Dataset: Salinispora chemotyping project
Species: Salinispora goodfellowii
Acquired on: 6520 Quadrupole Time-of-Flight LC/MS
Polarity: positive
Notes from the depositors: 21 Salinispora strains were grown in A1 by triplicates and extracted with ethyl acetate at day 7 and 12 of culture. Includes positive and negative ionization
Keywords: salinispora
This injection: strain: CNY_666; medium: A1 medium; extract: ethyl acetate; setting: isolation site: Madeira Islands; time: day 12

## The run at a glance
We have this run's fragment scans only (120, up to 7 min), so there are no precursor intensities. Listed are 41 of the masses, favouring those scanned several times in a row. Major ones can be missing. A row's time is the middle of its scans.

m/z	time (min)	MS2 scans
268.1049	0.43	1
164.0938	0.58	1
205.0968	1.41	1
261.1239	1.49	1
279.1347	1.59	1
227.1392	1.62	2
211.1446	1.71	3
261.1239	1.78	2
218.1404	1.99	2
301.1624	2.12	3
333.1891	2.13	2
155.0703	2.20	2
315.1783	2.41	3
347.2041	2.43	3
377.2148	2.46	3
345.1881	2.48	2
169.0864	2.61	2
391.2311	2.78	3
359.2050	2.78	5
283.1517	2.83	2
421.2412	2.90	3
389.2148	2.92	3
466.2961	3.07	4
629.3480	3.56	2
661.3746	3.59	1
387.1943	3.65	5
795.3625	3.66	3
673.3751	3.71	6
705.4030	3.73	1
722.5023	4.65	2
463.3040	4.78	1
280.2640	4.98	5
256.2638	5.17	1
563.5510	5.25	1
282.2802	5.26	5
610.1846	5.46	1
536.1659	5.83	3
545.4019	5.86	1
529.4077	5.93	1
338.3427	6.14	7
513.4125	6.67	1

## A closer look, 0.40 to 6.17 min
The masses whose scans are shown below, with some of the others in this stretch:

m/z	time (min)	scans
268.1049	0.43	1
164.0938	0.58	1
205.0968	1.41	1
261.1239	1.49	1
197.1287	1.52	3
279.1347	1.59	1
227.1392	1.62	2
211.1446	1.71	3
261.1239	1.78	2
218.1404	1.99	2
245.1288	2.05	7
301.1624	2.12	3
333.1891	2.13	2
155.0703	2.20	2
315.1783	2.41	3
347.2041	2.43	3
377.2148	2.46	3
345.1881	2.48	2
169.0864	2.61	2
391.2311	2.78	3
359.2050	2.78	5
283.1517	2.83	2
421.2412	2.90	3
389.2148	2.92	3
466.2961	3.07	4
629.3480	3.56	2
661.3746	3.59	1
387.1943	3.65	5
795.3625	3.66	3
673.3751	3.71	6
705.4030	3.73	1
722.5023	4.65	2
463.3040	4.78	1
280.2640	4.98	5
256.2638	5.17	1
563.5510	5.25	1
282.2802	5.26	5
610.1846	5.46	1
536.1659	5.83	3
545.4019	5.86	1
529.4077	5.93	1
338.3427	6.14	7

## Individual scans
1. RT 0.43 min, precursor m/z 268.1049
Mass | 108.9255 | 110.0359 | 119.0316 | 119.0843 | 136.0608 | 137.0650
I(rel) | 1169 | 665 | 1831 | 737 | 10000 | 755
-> [M+H]+ of C10H13N5O4, probably Adenosine, Nc1ncnc2c1ncn2C1OC(CO)C(O)C1O.
Ranked candidates for C10H13N5O4 [M+H]+:
- Adenosine, Nc1ncnc2c1ncn2C1OC(CO)C(O)C1O 0.74
- not listed 0.26

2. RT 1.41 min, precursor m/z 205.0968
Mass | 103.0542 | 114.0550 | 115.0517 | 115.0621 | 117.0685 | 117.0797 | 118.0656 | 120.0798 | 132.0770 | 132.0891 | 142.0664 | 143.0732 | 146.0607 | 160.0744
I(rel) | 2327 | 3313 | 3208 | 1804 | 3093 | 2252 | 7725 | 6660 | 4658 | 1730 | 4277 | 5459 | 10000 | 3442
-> Likely Tryptophan, NC(Cc1c[nH]c2ccccc12)C(=O)O or a close isomer (C11H12N2O2, [M+H]+).
Peak assignments:
- 103.0542 C8H7+
- 114.0550 C5H8NO2+ (loss of C6H5N)
- 117.0685 C9H9+ (loss of C2H4N2O2)
- 118.0656 C8H8N+ (loss of C3H5NO2)
- 120.0798 C8H10N+ (loss of C3H3NO2)
- 143.0732 C10H9N+•
- 146.0607 C9H8NO+ (loss of C2H5NO)
- 160.0744 C10H10NO+ (loss of CH3NO)
Ranked candidates for C11H12N2O2 [M+H]+:
- Tryptophan, NC(Cc1c[nH]c2ccccc12)C(=O)O 0.43
- Isotryptophan, NC(Cc1cc2ccccc2[nH]1)C(=O)O 0.04
- not listed 0.53

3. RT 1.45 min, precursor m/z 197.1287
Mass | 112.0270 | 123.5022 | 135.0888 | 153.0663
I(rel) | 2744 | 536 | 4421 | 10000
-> Ion C10H17N2O2+, likely [M+H]+ of C10H16N2O2; structure open.
Peak assignments:
- 112.0270 C4H4N2O2+•
- 153.0663 C7H9N2O2+ (loss of C3H8)

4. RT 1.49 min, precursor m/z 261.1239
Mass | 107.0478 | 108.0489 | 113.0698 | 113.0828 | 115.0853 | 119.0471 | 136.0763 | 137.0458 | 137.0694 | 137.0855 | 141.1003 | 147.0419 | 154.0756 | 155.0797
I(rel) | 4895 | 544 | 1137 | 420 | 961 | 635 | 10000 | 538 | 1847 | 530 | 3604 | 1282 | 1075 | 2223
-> Likely cyclo(tyrosyl-prolyl), O=C1NC(Cc2ccc(O)cc2)C(=O)N2CCCC12 or a close isomer (C14H16N2O3, [M+H]+). A better scan would help confirm this.
Peak assignments:
- 107.0478 C7H7O+
- 113.0698 C5H9N2O+
- 115.0853 C5H11N2O+
- 136.0763 C8H10NO+

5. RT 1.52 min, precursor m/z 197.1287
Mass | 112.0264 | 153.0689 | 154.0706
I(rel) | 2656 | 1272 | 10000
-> Ion C10H17N2O2+, likely [M+H]+ of C10H16N2O2; structure open. Much of the strong signal is not assigned to this ion.

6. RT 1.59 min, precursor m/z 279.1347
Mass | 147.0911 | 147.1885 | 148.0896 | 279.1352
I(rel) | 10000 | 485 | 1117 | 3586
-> [M+H]+ of C14H18N2O4, probably alpha-ribazole, Cc1cc2ncn(C3OC(CO)C(O)C3O)c2cc1C.
Peak assignments:
- 147.0911 C9H11N2+ from *n1cnc2cc(C)c(C)cc21
- 279.1352 C14H19N2O4+ (precursor)
Ranked candidates for C14H18N2O4 [M+H]+:
- alpha-ribazole, Cc1cc2ncn(C3OC(CO)C(O)C3O)c2cc1C 0.80
- not listed 0.20

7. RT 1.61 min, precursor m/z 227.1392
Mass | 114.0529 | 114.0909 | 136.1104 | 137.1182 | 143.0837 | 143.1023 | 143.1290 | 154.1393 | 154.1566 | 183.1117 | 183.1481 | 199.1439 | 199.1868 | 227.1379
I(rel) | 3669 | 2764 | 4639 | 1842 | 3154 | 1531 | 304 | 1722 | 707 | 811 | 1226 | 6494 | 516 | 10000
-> The ion is C11H19N2O3+. A better scan would help confirm this.

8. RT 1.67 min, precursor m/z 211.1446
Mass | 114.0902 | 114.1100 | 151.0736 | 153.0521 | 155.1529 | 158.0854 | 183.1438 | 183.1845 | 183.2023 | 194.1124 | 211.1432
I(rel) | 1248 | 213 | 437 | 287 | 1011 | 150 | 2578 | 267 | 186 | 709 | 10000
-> The ion is C11H19N2O2+.

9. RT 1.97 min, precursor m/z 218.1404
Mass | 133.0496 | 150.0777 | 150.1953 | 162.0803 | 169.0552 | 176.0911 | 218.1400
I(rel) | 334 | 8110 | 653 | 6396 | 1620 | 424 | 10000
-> Ion C11H16N5+, likely [M+H]+ of C11H15N5; structure open. A better scan would help confirm this.
Peak assignments:
- 133.0496 C6H5N4+ (loss of C5H11N)
- 150.0777 C6H8N5+ (loss of C5H8)
- 218.1400 C11H16N5+ (precursor)
Ranked candidates for C11H15N5 [M+H]+:
- 9-methyl-N-(3-methylbut-2-enyl)purin-6-amine, CC(C)=CCNc1ncnc2c1ncn2C 0.34
- CC(C)=CCNc1ncnc2c1cnn2C 0.16
- N-methyl-N-(3-methylbut-2-enyl)-7H-purin-6-amine, CC(C)=CCN(C)c1ncnc2nc[nH]c12 0.03
- 7-methyl-N-(3-methylbut-2-enyl)purin-6-amine, CC(C)=CCNc1ncnc2ncn(C)c12 0.03
- not listed 0.44

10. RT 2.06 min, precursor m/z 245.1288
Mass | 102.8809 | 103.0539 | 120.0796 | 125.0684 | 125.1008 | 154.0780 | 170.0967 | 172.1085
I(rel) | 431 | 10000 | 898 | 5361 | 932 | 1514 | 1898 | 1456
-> Ion C14H17N2O2+, likely [M+H]+ of C14H16N2O2; structure open.
Peak assignments:
- 103.0539 C8H7+
- 120.0796 C8H10N+
- 154.0780 C12H10+•
- 170.0967 C12H12N+ (loss of C2H5NO2)
Ranked candidates for C14H16N2O2 [M+H]+:
- cyclo(L-Phe-D-Pro), O=C1NC(Cc2ccccc2)C(=O)N2CCCC12 0.21
- not listed 0.79

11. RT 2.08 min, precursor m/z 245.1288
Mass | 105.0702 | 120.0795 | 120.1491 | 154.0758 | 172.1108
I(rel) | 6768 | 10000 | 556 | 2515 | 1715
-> Ion C14H17N2O2+, likely [M+H]+ of C14H16N2O2; structure open.
Peak assignments:
- 105.0702 C8H9+
- 120.0795 C8H10N+
- 172.1108 C12H14N+ (loss of C2H3NO2)
Ranked candidates:
- cyclo(L-Phe-D-Pro), O=C1NC(Cc2ccccc2)C(=O)N2CCCC12 as [M+H]+ 0.36
- Prolylyphenylalanine, O=C(O)C(Cc1ccccc1)NC(=O)C1CCCN1 as [M+H-H2O]+ 0.03
- not listed 0.61

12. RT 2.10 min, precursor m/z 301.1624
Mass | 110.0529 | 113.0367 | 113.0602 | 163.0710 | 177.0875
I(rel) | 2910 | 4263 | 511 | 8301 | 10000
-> Ion C11H21N6O4+, likely [M+H]+ of C11H20N6O4; structure open. A better scan would help confirm this.
Peak assignments:
- 113.0602 C6H9O2+
- 163.0710 C5H11N2O4+
- 177.0875 C6H13N2O4+

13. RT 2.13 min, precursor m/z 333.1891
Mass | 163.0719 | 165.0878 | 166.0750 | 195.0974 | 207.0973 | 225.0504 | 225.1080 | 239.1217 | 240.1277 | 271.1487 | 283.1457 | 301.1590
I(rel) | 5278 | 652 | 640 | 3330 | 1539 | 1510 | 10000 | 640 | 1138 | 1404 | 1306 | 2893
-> Ion C12H25N6O5+, likely [M+H]+ of C12H24N6O5; structure open.
Peak assignments:
- 195.0974 C6H15N2O5+
- 207.0973 C7H15N2O5+
Ranked candidates for C12H24N6O5 [M+H]+:
- COCN(COC)c1nc(NCO)nc(N(COC)COC)n1 0.47
- COCNc1nc(N(CO)COC)nc(N(COC)COC)n1 0.30
- not listed 0.23

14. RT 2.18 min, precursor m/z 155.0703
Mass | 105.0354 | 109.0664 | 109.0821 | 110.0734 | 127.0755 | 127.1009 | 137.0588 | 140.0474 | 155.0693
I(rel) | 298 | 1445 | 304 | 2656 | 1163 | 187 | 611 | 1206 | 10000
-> Ion C8H11O3+, likely [M+H]+ of C8H10O3; structure open.
Peak assignments:
- 127.0755 C7H11O2+ (loss of CO)
- 137.0588 C8H9O2+ (loss of H2O)
- 140.0474 C7H8O3+•
- 155.0693 C8H11O3+ (precursor)
Ranked candidates for C8H10O3 [M+H]+:
- Nemanifuranone A, CC=CC1=C(C)C(=O)C(O)O1 0.12
- Nemanilactone A, CC=CC1=C(C)C(O)C(=O)O1 0.05
- not listed 0.83

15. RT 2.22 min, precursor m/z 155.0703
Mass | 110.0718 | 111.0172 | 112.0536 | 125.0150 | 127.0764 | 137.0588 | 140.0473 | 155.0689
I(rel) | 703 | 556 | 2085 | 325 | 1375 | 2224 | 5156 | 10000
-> Ion C8H11O3+, likely [M+H]+ of C8H10O3; structure open.
Peak assignments:
- 137.0588 C8H9O2+ (loss of H2O)
- 140.0473 C7H8O3+•
- 155.0689 C8H11O3+ (precursor)
Ranked candidates for C8H10O3 [M+H]+:
- 2,6-Dihydroxy-4-Methoxytoluene, COc1cc(O)c(C)c(O)c1 0.14
- 2,3-dihydroxy-6,6-dimethylcyclohexa-2,4-dien-1-one, CC1(C)C=CC(O)=C(O)C1=O 0.09
- 7-ethyl-6-hydroxy-4H-oxepin-5-one, CCC1=C(O)C(=O)CC=CO1 0.08
- 3,5-dimethoxyphenol, COc1cc(O)cc(OC)c1 0.03
- not listed 0.66

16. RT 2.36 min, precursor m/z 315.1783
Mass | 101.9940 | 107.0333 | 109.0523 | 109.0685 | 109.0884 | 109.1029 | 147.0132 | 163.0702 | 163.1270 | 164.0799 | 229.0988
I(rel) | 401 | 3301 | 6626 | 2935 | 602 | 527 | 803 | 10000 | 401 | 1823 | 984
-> Best ion formula, uncertain: C12H23N6O4+. Another ion of the same compound would help confirm this.
Peak assignments:
- 107.0333 C3H7O4+
- 109.0523 C6H7NO+•
- 163.0702 C5H11N2O4+

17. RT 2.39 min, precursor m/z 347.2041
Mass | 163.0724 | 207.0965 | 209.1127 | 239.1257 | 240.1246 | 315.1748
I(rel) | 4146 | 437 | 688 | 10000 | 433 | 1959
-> Tentatively COCNc1nc(N(COC)COC)nc(N(COC)COC)n1 (C13H26N6O5, [M+H]+).
Peak assignments:
- 163.0724 C6H7N6+
- 207.0965 C7H15N2O5+
- 209.1127 C7H17N2O5+
- 239.1257 C11H17N3O3+•
- 315.1748 C12H23N6O4+ (loss of CH4O)
Ranked candidates for C13H26N6O5 [M+H]+:
- COCNc1nc(N(COC)COC)nc(N(COC)COC)n1 0.68
- not listed 0.32

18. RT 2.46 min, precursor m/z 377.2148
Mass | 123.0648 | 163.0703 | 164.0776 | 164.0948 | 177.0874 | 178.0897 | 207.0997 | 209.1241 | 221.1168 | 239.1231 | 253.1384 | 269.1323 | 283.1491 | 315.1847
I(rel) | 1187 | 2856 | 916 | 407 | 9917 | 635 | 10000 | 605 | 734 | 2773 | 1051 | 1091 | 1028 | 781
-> [M+H]+ of C14H28N6O6; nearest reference COCN(CO)c1nc(N(COC)COC)nc(N(COC)COC)n1, or a close isomer.
Peak assignments:
- 163.0703 C5H11N2O4+
- 239.1231 C8H19N2O6+
- 253.1384 C9H21N2O6+
- 283.1491 C11H19N6O3+

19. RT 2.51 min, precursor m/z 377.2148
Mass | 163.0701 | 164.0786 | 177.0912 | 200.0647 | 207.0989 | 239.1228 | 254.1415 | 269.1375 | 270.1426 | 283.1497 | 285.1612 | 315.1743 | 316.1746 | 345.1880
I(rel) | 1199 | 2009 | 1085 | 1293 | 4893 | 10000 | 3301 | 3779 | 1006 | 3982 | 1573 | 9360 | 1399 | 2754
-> Tentatively COCN(CO)c1nc(N(COC)COC)nc(N(COC)COC)n1 (C14H28N6O6, [M+H]+).
Peak assignments:
- 163.0701 C5H11N2O4+
- 207.0989 C8H11N6O+
- 239.1228 C8H19N2O6+
- 269.1375 C12H19N3O4+•
- 283.1497 C11H19N6O3+
- 316.1746 C13H24N4O5+•
- 345.1880 C13H25N6O5+ (loss of CH4O)
Ranked candidates for C14H28N6O6 [M+H]+:
- COCN(CO)c1nc(N(COC)COC)nc(N(COC)COC)n1 0.51
- COCN(COC)c1nc(N(COC)COC)nc(N(COC)OC)n1 0.04
- not listed 0.45

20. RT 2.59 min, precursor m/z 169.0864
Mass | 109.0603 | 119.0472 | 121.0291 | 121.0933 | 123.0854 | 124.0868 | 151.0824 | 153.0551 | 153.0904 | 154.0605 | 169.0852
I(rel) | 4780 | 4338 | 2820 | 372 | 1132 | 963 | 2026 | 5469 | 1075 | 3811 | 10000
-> The ion is C9H13O3+. A better scan would help confirm this.

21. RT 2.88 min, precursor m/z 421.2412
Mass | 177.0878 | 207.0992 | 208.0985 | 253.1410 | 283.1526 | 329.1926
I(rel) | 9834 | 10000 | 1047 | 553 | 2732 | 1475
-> [M+H]+ of C16H32N6O7, probably COCOCN(COC)c1nc(N(COC)COC)nc(N(COC)COC)n1.
Peak assignments:
- 207.0992 C8H11N6O+
- 208.0985 C14H12N2+•
- 329.1926 C13H25N6O4+ (loss of C3H8O3)
Ranked candidates for C16H32N6O7 [M+H]+:
- COCOCN(COC)c1nc(N(COC)COC)nc(N(COC)COC)n1 0.76
- not listed 0.24

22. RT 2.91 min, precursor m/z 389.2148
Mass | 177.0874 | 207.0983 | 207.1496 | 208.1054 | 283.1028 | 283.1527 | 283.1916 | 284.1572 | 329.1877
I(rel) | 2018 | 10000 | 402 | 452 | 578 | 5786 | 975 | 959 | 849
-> Ion C15H29N6O6+, likely [M+H]+ of C15H28N6O6; structure open.
Peak assignments:
- 207.1496 C12H19N2O+
Ranked candidates for C15H28N6O6 [M+H]+:
- COCN(COC)c1nc(N(COC)COC)nc(N2COC(C)OC2)n1 0.09
- COCN(CC=O)c1nc(N(COC)COC)nc(N(COC)COC)n1 0.06
- not listed 0.85

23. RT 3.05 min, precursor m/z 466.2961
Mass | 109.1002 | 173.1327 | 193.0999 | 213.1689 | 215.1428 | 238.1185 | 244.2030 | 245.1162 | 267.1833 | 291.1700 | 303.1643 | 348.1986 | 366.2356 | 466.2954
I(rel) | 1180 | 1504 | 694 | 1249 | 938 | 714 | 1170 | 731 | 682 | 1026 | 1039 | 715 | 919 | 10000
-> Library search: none. Formula: undetermined. Fragments with one fitting formula: 173.1327 C13H17+.

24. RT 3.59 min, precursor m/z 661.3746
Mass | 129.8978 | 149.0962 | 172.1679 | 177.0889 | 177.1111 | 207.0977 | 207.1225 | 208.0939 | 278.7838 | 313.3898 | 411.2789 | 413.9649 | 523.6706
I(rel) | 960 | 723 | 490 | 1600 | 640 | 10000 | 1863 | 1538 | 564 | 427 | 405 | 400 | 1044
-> Best ion formula, uncertain: C40H53O8+. A better scan would help confirm this. Much of the strong signal is not assigned to this ion.

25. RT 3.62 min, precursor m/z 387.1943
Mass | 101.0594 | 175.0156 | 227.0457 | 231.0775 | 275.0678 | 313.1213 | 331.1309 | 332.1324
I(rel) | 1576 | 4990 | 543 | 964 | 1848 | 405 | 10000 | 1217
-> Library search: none. Ranked ion formulas (unconfirmed): C19H32O6P+ 0.47. Neutral losses: C4H8 to 331.1309.

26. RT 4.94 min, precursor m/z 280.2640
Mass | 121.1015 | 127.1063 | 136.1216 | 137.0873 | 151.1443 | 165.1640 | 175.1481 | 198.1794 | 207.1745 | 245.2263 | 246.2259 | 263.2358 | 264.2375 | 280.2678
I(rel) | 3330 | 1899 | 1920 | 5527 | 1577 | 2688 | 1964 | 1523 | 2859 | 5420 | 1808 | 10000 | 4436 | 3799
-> A weak lead: FA 18:2 amide, C18H33NO, [M+H]+.
Peak assignments:
- 121.1015 C9H13+
- 165.1640 C12H21+
- 207.1745 C14H23O+ (loss of C4H11N)
- 245.2263 C18H29+ (loss of H2O + NH3)
- 263.2358 C18H31O+ (loss of NH3)

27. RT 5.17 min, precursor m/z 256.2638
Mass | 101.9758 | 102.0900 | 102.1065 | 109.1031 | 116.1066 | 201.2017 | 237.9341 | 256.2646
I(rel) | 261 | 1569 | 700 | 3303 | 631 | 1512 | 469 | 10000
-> Ion C16H34NO+, likely [M+H]+ of C16H33NO; structure open.

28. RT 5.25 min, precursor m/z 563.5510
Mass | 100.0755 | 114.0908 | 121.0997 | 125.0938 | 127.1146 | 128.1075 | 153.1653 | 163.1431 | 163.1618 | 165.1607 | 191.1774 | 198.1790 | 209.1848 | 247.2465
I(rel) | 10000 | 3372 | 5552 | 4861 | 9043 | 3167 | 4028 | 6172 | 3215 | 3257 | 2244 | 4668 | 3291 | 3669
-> The ion is C36H71N2O2+. A better scan would help confirm this. Much of the strong signal is not assigned to this ion.

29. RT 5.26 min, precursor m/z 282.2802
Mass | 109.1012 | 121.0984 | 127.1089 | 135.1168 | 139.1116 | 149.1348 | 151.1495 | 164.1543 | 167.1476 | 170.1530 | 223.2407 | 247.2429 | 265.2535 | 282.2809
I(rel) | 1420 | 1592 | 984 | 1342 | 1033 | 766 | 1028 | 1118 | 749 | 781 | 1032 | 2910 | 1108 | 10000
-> Ion C18H36NO+, likely [M+H]+ of C18H35NO; structure open.

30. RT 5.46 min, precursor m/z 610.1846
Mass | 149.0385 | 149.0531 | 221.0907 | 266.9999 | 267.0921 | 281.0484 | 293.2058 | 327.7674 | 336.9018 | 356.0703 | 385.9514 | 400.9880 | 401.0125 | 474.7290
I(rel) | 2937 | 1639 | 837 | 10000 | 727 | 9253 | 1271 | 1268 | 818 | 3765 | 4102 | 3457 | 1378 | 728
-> Reads as siloxane background ion. A better scan would help confirm this.

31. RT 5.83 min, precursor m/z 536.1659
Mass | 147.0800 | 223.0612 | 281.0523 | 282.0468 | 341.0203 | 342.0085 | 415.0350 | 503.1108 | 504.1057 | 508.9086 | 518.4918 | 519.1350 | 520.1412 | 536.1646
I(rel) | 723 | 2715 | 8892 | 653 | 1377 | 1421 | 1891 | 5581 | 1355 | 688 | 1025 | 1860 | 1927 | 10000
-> Reads as siloxane background ion.

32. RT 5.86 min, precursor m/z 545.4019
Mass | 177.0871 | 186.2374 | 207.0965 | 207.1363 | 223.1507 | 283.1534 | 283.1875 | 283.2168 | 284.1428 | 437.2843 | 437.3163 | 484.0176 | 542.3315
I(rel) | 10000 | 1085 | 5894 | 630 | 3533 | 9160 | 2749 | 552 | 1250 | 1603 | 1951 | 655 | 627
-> Ion C26H53N6O6+, likely [M+H]+ of C26H52N6O6; structure open.
Peak assignments:
- 207.0965 C7H15N2O5+
- 223.1507 C6H19N6O3+
- 283.2168 C19H27N2+
- 284.1428 C21H18N+
- 437.2843 C23H39N3O5+•
Ranked candidates for C26H52N6O6 [M+H]+:
- CCCCCCCCCCCCOCN(COC)c1nc(N(COC)COC)nc(N(COC)COC)n1 (in silico) 0.22
- not listed 0.78

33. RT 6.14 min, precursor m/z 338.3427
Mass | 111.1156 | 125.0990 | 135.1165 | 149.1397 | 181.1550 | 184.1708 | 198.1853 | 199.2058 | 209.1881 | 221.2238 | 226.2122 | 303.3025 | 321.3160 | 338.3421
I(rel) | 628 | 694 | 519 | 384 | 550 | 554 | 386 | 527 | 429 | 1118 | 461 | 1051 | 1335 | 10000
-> Ion C22H44NO+, likely [M+H]+ of C22H43NO; structure open.

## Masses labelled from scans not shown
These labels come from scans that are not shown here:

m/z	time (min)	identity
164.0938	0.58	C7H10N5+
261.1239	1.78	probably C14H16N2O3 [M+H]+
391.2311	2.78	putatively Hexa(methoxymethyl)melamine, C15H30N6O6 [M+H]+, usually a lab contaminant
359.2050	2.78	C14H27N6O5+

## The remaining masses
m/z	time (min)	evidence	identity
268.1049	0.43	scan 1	likely Adenosine, C10H13N5O4 [M+H]+
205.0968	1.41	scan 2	likely Tryptophan or an isomer, C11H12N2O2 [M+H]+
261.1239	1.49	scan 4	likely cyclo(tyrosyl-prolyl) or an isomer, C14H16N2O3 [M+H]+
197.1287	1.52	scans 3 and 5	probably C10H16N2O2 [M+H]+
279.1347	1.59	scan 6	likely alpha-ribazole, C14H18N2O4 [M+H]+
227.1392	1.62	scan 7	probably C11H19N2O3+
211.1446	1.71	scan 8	probably C11H19N2O2+
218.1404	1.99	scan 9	probably C11H15N5 [M+H]+
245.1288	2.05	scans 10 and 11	probably C14H16N2O2 [M+H]+
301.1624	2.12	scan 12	probably C11H20N6O4 [M+H]+
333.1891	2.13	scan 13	probably C12H24N6O5 [M+H]+
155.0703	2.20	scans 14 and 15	probably C8H10O3 [M+H]+
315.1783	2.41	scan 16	tentatively C12H23N6O4+
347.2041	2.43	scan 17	tentatively COCNc1nc(N(COC)COC)nc(N(COC)COC)n1, C13H26N6O5 [M+H]+, usually a lab contaminant
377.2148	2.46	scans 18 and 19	tentatively COCN(CO)c1nc(N(COC)COC)nc(N(COC)COC)n1 or an isomer, C14H28N6O6 [M+H]+, usually a lab contaminant
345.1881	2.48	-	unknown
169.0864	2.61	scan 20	probably C9H13O3+
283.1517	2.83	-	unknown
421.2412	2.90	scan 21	likely COCOCN(COC)c1nc(N(COC)COC)nc(N(COC)COC)n1, C16H32N6O7 [M+H]+, usually a lab contaminant
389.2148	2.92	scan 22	probably C15H28N6O6 [M+H]+
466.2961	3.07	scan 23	unknown
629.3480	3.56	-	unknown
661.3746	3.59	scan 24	tentatively C40H53O8+ (the spectrum may be mixed)
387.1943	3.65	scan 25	unknown
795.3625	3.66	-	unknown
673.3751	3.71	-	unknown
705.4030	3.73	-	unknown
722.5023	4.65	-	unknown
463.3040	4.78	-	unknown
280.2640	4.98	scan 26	tentatively FA 18:2 amide, C18H33NO [M+H]+
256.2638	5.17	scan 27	probably C16H33NO [M+H]+
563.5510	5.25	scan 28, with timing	probably [2M+H]+ of the molecule that gives 282.2802 (C18H35NO)
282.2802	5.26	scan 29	probably C18H35NO [M+H]+
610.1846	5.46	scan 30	probably a siloxane background ion
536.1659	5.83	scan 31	probably a siloxane background ion
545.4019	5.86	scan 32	probably C26H52N6O6 [M+H]+
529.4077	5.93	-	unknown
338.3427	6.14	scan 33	probably C22H43NO [M+H]+

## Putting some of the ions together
- At 5.26 min, 2 masses probably come from one molecule, C18H35NO: 282.2802 [M+H]+ and 563.5510 [2M+H]+.